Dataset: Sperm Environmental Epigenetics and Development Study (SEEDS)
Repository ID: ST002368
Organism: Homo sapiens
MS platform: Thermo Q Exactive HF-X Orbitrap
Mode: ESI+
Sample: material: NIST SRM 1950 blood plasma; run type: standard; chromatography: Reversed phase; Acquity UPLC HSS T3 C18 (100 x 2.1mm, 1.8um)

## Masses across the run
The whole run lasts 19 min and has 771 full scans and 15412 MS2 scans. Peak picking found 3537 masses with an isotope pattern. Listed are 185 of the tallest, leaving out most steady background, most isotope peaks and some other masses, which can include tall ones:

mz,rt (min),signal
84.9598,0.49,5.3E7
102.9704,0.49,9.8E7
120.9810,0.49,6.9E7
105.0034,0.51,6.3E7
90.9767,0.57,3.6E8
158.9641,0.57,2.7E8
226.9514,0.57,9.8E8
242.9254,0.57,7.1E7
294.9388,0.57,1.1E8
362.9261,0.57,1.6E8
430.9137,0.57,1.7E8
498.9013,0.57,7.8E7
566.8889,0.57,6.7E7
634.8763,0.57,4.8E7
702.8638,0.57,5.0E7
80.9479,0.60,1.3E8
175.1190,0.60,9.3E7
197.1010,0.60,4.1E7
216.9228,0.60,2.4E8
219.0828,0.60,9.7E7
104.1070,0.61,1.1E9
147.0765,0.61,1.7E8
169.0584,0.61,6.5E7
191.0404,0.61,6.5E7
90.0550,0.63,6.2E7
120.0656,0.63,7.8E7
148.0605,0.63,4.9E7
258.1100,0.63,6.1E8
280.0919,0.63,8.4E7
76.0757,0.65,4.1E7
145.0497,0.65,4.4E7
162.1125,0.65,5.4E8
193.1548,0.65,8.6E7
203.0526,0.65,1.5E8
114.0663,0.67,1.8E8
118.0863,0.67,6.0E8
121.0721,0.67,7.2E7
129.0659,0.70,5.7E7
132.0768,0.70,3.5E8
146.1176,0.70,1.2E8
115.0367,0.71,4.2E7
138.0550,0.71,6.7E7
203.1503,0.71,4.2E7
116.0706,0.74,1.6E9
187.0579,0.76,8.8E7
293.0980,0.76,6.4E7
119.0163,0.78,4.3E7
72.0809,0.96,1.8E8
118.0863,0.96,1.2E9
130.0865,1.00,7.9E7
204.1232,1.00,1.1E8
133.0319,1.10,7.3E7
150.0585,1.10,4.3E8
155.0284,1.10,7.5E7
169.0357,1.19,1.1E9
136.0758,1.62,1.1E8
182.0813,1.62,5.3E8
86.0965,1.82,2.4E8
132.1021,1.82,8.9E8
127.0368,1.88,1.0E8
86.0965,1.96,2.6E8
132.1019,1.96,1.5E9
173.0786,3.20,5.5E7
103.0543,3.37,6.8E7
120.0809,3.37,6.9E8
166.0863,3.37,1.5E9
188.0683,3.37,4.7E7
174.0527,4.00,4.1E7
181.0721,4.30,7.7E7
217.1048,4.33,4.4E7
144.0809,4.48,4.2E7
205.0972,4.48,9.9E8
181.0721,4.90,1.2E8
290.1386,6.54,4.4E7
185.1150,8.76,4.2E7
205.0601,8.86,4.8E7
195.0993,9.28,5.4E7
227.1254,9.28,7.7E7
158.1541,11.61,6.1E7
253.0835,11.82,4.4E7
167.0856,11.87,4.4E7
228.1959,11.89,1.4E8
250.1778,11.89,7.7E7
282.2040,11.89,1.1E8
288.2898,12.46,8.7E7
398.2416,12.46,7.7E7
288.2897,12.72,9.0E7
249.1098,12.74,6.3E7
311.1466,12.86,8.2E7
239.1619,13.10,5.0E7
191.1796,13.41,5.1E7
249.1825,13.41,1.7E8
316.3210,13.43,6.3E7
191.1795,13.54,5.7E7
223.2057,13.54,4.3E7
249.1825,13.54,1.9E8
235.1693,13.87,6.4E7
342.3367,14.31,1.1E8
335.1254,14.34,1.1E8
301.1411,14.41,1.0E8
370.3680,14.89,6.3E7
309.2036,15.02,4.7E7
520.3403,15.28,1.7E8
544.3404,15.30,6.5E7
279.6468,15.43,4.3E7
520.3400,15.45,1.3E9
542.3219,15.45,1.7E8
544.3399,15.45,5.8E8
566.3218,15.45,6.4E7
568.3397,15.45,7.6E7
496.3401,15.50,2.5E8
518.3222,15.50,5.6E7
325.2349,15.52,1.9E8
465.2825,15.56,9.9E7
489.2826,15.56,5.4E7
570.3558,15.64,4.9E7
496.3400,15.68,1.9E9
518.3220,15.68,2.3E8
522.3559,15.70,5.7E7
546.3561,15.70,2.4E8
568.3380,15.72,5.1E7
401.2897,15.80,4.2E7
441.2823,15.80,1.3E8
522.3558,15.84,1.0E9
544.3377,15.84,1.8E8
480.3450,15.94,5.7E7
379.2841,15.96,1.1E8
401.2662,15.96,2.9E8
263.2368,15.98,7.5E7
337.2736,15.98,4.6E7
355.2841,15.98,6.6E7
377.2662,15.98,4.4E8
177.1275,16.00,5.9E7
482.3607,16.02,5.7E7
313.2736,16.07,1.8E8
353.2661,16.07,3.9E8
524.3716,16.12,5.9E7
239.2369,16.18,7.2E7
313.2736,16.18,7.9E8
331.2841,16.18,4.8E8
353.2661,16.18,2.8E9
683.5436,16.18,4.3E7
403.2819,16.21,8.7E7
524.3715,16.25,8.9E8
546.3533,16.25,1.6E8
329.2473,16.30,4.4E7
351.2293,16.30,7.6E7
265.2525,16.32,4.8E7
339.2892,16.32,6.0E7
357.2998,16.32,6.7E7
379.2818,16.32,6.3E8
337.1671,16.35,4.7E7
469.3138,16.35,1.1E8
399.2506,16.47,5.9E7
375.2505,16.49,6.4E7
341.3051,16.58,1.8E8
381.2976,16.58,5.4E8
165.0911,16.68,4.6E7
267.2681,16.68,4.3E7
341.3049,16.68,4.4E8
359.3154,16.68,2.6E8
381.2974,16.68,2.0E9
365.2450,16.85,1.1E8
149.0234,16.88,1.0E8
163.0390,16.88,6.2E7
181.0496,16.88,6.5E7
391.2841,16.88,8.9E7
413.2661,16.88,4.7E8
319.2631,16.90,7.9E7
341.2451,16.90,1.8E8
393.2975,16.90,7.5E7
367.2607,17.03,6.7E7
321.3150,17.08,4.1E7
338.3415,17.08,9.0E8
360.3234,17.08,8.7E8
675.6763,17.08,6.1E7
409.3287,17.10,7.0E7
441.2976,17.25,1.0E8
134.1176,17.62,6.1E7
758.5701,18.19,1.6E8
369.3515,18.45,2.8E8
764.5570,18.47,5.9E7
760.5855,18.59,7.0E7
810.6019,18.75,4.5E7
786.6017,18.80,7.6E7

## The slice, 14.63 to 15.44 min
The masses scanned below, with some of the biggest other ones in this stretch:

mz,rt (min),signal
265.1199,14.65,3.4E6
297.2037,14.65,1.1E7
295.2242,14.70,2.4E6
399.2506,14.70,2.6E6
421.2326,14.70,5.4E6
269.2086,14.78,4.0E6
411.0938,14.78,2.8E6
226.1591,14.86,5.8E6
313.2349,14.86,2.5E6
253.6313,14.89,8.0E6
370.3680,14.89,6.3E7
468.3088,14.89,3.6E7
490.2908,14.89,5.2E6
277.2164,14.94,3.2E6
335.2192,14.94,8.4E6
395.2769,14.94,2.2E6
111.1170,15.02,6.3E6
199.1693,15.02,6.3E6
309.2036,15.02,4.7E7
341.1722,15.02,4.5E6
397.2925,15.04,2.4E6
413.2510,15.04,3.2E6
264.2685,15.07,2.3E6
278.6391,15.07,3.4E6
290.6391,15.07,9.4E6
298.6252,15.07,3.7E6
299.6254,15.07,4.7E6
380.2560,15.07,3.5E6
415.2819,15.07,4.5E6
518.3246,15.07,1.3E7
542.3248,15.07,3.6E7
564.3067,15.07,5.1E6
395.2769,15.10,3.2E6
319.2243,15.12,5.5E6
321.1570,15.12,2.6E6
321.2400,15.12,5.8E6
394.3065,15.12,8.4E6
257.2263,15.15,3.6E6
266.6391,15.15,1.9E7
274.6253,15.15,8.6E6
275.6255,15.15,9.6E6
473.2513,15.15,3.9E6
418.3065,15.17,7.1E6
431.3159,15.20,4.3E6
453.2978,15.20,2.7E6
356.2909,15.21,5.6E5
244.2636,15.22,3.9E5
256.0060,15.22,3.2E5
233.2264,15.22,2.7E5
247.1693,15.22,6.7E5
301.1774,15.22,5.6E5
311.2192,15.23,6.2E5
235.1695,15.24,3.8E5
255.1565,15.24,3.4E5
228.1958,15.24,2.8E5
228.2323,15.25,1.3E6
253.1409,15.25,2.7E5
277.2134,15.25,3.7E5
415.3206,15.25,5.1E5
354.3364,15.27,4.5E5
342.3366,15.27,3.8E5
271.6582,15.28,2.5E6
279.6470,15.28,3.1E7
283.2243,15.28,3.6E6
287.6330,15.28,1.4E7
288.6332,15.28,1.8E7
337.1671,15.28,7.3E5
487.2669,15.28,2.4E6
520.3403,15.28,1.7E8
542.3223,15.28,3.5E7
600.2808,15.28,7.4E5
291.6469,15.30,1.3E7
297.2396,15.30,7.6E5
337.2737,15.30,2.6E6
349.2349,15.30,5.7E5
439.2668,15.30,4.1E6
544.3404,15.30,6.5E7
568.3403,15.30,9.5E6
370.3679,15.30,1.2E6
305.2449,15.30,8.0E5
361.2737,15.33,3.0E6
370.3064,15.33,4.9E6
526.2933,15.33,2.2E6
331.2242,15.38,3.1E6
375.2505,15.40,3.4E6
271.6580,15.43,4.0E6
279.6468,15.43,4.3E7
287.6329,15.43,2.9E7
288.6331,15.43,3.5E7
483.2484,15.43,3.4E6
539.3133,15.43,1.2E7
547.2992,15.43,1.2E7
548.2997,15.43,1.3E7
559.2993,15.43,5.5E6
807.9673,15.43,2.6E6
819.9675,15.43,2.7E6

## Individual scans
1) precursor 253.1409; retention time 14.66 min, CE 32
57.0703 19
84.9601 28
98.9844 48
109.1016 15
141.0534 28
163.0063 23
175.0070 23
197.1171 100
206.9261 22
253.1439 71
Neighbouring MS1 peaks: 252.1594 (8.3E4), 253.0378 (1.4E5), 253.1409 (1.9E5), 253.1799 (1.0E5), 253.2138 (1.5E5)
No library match. No confident formula. Low-mass fragments fit 109.1016 C8H13+, 57.0703 C4H9+. The spectrum may be mixed.

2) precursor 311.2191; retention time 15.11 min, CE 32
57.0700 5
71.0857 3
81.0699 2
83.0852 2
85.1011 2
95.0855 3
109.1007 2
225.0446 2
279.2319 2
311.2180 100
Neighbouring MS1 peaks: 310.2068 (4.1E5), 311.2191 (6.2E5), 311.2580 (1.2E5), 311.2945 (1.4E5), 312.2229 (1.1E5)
Ion formula probably C16H32NaO4+. Estimated probability 0.77.

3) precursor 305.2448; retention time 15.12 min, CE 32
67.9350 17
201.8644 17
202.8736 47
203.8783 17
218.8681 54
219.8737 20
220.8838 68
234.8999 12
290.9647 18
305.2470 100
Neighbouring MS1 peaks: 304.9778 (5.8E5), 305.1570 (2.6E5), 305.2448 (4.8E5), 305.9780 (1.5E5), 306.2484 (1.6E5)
The ion is C18H34NaO2+. Another ion of the same compound would help confirm this. Some main peaks are unassigned, so the spectrum may be mixed. The spectrum may be mixed.

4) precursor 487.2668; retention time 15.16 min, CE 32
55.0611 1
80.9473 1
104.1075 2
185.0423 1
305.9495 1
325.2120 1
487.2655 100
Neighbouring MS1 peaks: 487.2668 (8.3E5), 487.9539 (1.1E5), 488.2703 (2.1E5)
Ion formula probably C26H40NaO7+. A better scan would help confirm this.

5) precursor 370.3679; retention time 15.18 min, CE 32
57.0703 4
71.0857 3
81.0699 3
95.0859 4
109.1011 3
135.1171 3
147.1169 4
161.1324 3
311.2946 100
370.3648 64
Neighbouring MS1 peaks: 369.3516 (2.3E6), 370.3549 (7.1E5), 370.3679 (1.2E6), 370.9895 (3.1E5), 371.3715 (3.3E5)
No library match. Formula candidates: C23H48NO2+ 0.85. If right, neutral C23H47NO2, [M+H]+. Under C23H48NO2+: fragment formulas: 311.2946 C20H39O2+, 95.0859 C7H11+. Neutral losses: C3H9N to 311.2946.

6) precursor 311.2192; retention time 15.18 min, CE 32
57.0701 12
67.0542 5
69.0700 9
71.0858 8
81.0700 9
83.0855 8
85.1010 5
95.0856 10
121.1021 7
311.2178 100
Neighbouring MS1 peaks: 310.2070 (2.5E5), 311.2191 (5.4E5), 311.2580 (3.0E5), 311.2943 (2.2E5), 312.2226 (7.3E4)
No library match. No confident formula. Low-mass fragments fit 95.0856 C7H11+, 83.0855 C6H11+, 81.0700 C6H9+, 69.0700 C5H9+, 57.0701 C4H9+. The spectrum may be mixed.

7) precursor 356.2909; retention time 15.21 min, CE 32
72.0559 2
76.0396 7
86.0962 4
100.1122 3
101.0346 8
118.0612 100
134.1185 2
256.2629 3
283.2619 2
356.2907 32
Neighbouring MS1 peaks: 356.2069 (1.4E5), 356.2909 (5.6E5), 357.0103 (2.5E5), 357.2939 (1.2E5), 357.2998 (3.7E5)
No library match. Formula candidates: C19H38N3O3+ 0.69. If right, neutral C19H37N3O3, [M+H]+. Under C19H38N3O3+: peaks explained: 118.0612 C3H8N3O2+, 101.0346 C3H5N2O2+, 76.0396 C2H6NO2+.

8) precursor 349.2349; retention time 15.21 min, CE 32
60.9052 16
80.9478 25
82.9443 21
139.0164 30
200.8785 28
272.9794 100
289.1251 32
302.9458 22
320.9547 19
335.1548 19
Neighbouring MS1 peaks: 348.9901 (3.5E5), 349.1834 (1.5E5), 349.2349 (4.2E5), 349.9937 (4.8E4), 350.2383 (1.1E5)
Ion formula probably C19H34NaO4+. Another ion of the same compound would help confirm this. The spectrum may be mixed.

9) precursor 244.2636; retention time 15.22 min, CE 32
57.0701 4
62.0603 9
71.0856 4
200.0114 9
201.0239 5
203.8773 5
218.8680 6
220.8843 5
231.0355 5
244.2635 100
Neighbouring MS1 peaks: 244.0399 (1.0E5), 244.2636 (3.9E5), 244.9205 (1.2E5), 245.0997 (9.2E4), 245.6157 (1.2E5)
Likely formula C15H33NO ([M+H]+, ion C15H34NO+).

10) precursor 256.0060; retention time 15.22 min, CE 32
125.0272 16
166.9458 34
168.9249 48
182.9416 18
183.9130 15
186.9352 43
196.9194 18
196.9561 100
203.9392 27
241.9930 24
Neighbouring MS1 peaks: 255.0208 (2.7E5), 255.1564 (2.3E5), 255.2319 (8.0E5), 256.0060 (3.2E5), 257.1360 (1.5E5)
Reads as inorganic or metal-containing ion. Estimated probability 0.80.

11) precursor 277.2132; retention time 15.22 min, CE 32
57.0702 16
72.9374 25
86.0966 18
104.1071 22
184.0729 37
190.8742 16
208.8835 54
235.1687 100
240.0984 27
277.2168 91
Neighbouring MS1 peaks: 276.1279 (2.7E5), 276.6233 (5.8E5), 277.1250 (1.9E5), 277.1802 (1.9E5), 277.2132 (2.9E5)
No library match. No confident formula. Low-mass fragments fit 104.1071 C5H14NO+, 86.0966 C5H12N+, 57.0702 C4H9+. Possible markers: 104.1071 (choline). The spectrum may be mixed.

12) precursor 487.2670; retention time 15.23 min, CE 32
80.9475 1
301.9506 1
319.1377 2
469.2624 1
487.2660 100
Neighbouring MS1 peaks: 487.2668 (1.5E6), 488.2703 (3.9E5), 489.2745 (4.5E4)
Ion formula probably C26H40NaO7+. A better scan would help confirm this.

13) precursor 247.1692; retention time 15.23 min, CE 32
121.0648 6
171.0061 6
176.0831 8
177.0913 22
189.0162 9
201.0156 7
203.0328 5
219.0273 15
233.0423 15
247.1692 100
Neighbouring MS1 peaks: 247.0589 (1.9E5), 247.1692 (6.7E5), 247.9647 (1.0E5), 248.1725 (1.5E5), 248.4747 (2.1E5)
Ion formula probably C16H23O2+.

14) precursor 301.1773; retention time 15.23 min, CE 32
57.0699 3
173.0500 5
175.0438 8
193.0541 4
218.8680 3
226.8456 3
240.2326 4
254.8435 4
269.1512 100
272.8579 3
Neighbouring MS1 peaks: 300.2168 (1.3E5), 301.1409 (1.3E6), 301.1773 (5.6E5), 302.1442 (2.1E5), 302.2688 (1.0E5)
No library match. No confident formula. Neutral losses: CH4O to 269.1512. The spectrum may be mixed.

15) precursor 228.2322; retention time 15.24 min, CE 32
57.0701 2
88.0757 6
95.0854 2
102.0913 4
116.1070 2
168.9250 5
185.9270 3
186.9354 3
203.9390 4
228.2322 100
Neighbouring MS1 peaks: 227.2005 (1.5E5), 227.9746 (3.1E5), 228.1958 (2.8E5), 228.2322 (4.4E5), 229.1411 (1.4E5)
Fragments: 102.0913 C5H12NO+, 95.0854 C7H11+, 88.0757 C4H10NO+, 57.0701 C4H9+. [M+H]+ of C14H29NO; a weak lead is Tetradecanamide, CCCCCCCCCCCCCC(N)=O or something close to it. Estimated probability 0.65. Likely class: Fatty Acyls. The spectrum may be mixed.

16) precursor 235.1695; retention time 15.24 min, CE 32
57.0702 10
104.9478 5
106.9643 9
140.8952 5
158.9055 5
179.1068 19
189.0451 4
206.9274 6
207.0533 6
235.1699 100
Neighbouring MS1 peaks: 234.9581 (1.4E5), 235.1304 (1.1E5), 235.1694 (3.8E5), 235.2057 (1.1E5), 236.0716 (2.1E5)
Assigned product ions: 179.1068 C11H15O2+, 57.0702 C4H9+. The ion is C15H23O2+. The spectrum may be mixed.

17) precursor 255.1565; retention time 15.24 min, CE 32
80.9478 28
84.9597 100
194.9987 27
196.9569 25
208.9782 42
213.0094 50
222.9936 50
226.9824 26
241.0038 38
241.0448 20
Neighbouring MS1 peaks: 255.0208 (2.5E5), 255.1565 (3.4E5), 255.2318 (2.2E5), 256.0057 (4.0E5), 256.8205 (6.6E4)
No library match. No confident formula. The spectrum may be mixed.

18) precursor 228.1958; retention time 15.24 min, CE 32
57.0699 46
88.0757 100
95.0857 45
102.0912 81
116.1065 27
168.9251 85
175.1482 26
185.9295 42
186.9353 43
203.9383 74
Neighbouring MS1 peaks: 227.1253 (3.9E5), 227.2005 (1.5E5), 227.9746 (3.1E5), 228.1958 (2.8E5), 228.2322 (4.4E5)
Assigned ions: 102.0912 C5H12NO+, 88.0757 C4H10NO+, 57.0699 C4H9+. Ion formula probably C13H26NO2+. Estimated probability 0.80. The spectrum may be mixed.

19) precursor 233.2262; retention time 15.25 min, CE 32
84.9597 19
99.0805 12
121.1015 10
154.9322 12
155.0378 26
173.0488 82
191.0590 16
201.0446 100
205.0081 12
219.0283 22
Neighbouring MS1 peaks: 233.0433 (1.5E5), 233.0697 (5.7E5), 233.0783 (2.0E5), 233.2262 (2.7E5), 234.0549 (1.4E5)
Ion formula probably C17H29+. This spectrum alone may not be enough to confirm it. Some main peaks are unassigned, so the spectrum may be mixed. The spectrum may be mixed.

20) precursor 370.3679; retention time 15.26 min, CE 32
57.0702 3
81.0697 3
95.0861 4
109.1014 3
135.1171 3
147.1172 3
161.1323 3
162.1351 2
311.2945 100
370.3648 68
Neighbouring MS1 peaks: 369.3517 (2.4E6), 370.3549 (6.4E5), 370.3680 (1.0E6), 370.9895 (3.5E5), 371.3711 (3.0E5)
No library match. Formula candidates: C23H48NO2+ 0.85. If right, neutral C23H47NO2, [M+H]+. Neutral losses: C3H9N to 311.2945. The spectrum may be mixed.

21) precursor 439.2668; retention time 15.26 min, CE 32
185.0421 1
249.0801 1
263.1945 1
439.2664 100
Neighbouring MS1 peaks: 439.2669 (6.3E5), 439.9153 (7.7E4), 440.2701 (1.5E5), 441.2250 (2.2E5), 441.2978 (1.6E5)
Ion formula probably C22H40NaO7+.

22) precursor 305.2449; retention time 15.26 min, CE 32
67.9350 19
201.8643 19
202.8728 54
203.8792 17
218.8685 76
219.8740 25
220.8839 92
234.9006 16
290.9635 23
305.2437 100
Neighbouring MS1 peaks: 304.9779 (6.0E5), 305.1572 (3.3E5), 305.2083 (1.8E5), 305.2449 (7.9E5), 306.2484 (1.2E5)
The ion is C18H34NaO2+. Another ion of the same compound would help confirm this. Some main peaks are unassigned, so the spectrum may be mixed. The spectrum may be mixed.

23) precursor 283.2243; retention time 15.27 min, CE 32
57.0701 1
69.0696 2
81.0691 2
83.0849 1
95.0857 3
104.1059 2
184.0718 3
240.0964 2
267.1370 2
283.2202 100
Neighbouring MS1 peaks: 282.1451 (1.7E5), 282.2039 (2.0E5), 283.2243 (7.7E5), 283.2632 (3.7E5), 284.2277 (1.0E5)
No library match. No confident formula. Low-mass fragments fit 69.0696 C5H9+, 57.0701 C4H9+.

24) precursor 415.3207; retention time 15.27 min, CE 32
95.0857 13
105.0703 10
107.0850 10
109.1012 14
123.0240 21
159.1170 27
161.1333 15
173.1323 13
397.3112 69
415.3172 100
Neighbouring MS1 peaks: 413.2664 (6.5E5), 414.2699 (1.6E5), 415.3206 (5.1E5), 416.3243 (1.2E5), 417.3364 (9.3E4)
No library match. No confident formula. Neutral losses: H2O to 397.3112. Low-mass fragments fit 173.1323 C13H17+, 159.1170 C12H15+, 109.1012 C8H13+, 105.0703 C8H9+, 95.0857 C7H11+.

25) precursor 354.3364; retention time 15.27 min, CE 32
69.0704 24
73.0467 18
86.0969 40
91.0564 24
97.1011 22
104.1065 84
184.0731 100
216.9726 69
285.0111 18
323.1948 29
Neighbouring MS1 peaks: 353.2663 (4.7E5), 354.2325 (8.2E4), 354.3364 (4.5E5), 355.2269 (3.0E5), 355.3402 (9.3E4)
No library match. No confident formula. Low-mass fragments fit 104.1065 C5H14NO+, 97.1011 C7H13+, 86.0969 C5H12N+, 69.0704 C5H9+. Possible markers: 104.1065 (choline).

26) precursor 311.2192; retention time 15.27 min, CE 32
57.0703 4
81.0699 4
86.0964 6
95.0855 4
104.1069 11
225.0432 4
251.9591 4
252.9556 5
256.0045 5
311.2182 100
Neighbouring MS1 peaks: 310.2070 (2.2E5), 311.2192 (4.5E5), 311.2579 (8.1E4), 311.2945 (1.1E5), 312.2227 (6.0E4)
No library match. No confident formula. Low-mass fragments fit 104.1069 C5H14NO+, 95.0855 C7H11+, 86.0964 C5H12N+, 81.0699 C6H9+, 57.0703 C4H9+. Possible markers: 104.1069 (choline).

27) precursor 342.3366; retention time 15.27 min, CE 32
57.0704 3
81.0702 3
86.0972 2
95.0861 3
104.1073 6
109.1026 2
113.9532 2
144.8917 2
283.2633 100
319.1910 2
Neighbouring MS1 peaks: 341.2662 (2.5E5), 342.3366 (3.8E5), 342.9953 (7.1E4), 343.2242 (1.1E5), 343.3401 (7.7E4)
[M]+ of C21H44NO2; a weak lead is hexadecanoylcholine, CCCCCCCCCCCCCCCC(=O)OCC[N+](C)(C)C or something close to it. Estimated probability 0.52.
Structure candidates for C21H44NO2 [M]+, most likely first: hexadecanoylcholine, CCCCCCCCCCCCCCCC(=O)OCC[N+](C)(C)C (41%); none of these (59%)

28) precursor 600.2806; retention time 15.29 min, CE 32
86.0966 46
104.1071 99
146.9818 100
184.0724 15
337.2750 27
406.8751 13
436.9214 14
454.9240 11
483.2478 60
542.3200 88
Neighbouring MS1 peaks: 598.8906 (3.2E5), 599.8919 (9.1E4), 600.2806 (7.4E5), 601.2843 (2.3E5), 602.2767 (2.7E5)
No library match. No confident formula. Low-mass fragments fit 104.1071 C5H14NO+, 86.0966 C5H12N+. Possible markers: 104.1071 (choline).

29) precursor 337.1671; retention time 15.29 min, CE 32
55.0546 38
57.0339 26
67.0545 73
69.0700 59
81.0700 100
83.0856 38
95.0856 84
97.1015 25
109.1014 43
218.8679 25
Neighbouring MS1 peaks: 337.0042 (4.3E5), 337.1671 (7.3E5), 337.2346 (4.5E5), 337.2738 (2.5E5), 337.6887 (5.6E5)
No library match. Formula candidates: C18H26ClN2O2+ 0.22. Low-mass fragments fit 109.1014 C8H13+, 95.0856 C7H11+, 81.0700 C6H9+, 69.0700 C5H9+, 67.0545 C5H7+. The spectrum may be mixed.

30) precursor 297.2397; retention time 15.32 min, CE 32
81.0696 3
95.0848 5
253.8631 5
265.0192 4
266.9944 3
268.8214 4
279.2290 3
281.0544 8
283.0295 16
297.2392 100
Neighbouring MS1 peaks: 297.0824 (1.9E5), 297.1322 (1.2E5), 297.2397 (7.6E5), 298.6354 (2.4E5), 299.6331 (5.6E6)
Reads as siloxane background ion. A better scan would help confirm this. Estimated probability 0.93.

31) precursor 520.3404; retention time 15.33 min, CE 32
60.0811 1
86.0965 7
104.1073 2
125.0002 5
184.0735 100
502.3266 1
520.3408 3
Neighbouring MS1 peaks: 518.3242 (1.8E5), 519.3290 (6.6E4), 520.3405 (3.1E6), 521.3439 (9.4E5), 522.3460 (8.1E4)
Likely formula C26H50NO7P ([M+H]+, ion C26H51NO7P+). Estimated probability 0.96. Likely class: Glycerophospholipids.

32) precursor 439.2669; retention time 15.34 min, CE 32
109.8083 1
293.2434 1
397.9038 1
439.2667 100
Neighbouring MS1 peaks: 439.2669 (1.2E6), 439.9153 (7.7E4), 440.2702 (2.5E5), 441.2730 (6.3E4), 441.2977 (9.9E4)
Ion formula probably C22H40NaO7+. A better scan would help confirm this.

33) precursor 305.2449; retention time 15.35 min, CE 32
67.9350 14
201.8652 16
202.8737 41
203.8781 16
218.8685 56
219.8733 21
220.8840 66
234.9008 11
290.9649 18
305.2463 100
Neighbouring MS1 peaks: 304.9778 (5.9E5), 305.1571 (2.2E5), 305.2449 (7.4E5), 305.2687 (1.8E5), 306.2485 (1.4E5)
The ion is C18H34NaO2+. Another ion of the same compound would help confirm this. Some main peaks are unassigned, so the spectrum may be mixed. The spectrum may be mixed.

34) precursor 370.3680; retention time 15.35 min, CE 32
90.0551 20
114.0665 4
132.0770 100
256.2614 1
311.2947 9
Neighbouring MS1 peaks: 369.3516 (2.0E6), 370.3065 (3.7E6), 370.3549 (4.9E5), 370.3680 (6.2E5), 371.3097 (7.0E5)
Fragment formulas: 311.2947 C20H39O2+, 90.0551 C3H8NO2+. Ion formula probably C23H48NO2+. Some main peaks are unassigned, so the spectrum may be mixed. The spectrum may be mixed.

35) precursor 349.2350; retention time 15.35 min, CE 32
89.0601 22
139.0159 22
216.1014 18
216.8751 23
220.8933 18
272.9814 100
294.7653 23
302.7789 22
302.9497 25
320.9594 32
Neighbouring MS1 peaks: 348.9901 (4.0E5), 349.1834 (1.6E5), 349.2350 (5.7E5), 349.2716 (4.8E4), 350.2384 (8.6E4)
Ion formula probably C19H34NaO4+. Another ion of the same compound would help confirm this. The spectrum may be mixed.

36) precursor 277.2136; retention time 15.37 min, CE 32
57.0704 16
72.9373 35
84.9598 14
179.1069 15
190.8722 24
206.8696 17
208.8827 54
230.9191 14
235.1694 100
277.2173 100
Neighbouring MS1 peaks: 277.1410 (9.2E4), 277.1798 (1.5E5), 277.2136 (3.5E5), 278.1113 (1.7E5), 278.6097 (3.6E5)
Ion formula probably C18H29O2+.

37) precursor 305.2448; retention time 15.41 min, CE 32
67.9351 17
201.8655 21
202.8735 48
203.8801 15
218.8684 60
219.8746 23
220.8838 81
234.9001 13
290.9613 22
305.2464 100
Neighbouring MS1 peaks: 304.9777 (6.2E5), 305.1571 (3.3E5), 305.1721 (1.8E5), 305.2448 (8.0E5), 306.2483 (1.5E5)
The ion is C18H34NaO2+. Another ion of the same compound would help confirm this. Some main peaks are unassigned, so the spectrum may be mixed. The spectrum may be mixed.

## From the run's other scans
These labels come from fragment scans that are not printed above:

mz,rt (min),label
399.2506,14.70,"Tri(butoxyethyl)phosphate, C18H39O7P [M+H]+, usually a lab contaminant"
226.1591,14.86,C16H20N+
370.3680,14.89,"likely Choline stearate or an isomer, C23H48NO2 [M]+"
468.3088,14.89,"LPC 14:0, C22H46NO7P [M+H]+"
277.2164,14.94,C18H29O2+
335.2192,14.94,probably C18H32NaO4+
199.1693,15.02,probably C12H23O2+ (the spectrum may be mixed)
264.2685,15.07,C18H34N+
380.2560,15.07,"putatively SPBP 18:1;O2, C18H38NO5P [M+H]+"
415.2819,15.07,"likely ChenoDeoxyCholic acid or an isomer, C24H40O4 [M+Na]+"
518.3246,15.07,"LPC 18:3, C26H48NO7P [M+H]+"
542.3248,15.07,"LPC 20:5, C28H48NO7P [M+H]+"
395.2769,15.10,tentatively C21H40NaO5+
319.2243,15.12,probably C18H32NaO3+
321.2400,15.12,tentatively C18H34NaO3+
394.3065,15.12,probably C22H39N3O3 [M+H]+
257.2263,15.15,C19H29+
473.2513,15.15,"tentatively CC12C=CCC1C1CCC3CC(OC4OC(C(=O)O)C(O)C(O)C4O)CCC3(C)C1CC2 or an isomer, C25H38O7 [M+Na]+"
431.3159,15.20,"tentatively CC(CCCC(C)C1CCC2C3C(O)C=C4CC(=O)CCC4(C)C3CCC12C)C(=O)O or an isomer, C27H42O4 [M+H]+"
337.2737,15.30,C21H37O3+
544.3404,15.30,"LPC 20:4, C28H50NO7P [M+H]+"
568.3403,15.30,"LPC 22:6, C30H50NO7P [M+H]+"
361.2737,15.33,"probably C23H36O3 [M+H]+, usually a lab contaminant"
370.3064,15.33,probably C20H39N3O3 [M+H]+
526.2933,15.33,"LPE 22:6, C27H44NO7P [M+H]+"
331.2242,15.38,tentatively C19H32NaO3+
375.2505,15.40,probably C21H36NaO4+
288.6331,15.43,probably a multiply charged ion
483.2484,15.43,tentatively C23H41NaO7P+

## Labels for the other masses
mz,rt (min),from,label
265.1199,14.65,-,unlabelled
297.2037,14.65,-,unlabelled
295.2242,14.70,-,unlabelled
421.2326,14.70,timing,"probably [M+Na]+ of the molecule that gives 399.2506 (Tri(butoxyethyl)phosphate), usually a lab contaminant"
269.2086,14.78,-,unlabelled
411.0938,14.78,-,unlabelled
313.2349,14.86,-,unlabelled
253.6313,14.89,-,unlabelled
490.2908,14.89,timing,probably [M+Na]+ of the molecule that gives 468.3088 (LPC 14:0)
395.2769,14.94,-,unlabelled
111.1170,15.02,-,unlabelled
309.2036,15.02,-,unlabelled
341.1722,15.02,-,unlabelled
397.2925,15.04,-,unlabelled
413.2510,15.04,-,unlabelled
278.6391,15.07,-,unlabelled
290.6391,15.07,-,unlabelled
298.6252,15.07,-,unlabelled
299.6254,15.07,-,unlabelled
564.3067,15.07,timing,probably [M+Na]+ of the molecule that gives 542.3248 (LPC 20:5)
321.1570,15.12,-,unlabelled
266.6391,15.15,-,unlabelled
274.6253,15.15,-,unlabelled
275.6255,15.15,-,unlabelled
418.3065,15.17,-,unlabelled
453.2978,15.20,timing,probably [M+Na]+ of the molecule that gives 431.3159 (C27H42O4)
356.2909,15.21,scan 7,unlabelled
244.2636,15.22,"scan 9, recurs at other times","probably C15H33NO [M+H]+ (perhaps background, or a peak's tail)"
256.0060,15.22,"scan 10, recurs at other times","probably an inorganic or metal-containing ion (perhaps background, or a peak's tail)"
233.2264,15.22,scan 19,tentatively C17H29+ (the spectrum may be mixed)
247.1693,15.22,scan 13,tentatively C16H23O2+
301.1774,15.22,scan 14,unlabelled
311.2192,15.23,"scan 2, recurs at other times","tentatively C16H32NaO4+ (perhaps background, or a peak's tail)"
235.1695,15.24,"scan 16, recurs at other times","probably C15H23O2+ (the spectrum may be mixed) (perhaps background, or a peak's tail)"
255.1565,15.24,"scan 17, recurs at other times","unlabelled (perhaps background, or a peak's tail)"
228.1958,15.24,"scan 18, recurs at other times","tentatively C13H26NO2+ (the spectrum may be mixed) (perhaps background, or a peak's tail)"
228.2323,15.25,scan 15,"tentatively Tetradecanamide or an isomer, C14H29NO [M+H]+ (the spectrum may be mixed), usually a lab contaminant"
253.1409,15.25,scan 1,unlabelled
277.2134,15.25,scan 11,unlabelled
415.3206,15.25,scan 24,unlabelled
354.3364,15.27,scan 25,unlabelled
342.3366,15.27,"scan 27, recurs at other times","tentatively hexadecanoylcholine or an isomer, C21H44NO2 [M]+ (perhaps background, or a peak's tail)"
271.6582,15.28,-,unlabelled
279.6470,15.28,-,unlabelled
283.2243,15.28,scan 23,unlabelled
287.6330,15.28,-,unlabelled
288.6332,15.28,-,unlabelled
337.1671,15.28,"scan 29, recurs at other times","unlabelled (perhaps background, or a peak's tail)"
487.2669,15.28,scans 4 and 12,tentatively C26H40NaO7+
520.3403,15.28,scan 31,probably C26H50NO7P [M+H]+
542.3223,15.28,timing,probably [M+Na]+ of the molecule that gives 520.3403 (C26H50NO7P)
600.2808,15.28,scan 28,unlabelled
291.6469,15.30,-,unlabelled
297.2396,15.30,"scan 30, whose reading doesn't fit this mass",unlabelled
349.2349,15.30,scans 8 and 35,tentatively C19H34NaO4+ (the spectrum may be mixed)
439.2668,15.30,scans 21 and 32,tentatively C22H40NaO7+
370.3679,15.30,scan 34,tentatively C23H48NO2+ (the spectrum may be mixed)
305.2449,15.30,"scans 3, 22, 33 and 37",probably C18H34NaO2+ (the spectrum may be mixed)
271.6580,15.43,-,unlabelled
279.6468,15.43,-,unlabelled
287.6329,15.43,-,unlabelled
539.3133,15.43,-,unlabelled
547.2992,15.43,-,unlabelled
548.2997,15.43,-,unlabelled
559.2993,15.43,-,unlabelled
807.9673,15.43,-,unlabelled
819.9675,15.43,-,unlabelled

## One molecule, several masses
- At 14.70 min, 2 masses probably come from one molecule, Tri(butoxyethyl)phosphate (C18H39O7P), usually a lab contaminant: 399.2506 [M+H]+ and 421.2326 [M+Na]+.
- At 14.89 min, 2 masses probably come from one molecule, LPC 14:0 (C22H46NO7P): 468.3088 [M+H]+ and 490.2908 [M+Na]+.
- At 15.07 min, 2 masses probably come from one molecule, LPC 20:5 (C28H48NO7P): 542.3248 [M+H]+ and 564.3067 [M+Na]+.
- At 15.20 min, 2 masses probably come from one molecule, tentatively CC(CCCC(C)C1CCC2C3C(O)C=C4CC(=O)CCC4(C)C3CCC12C)C(=O)O or an isomer (C27H42O4): 431.3159 [M+H]+ and 453.2978 [M+Na]+.
- At 15.28 min, 2 masses probably come from one molecule, C26H50NO7P: 520.3403 [M+H]+ and 542.3223 [M+Na]+.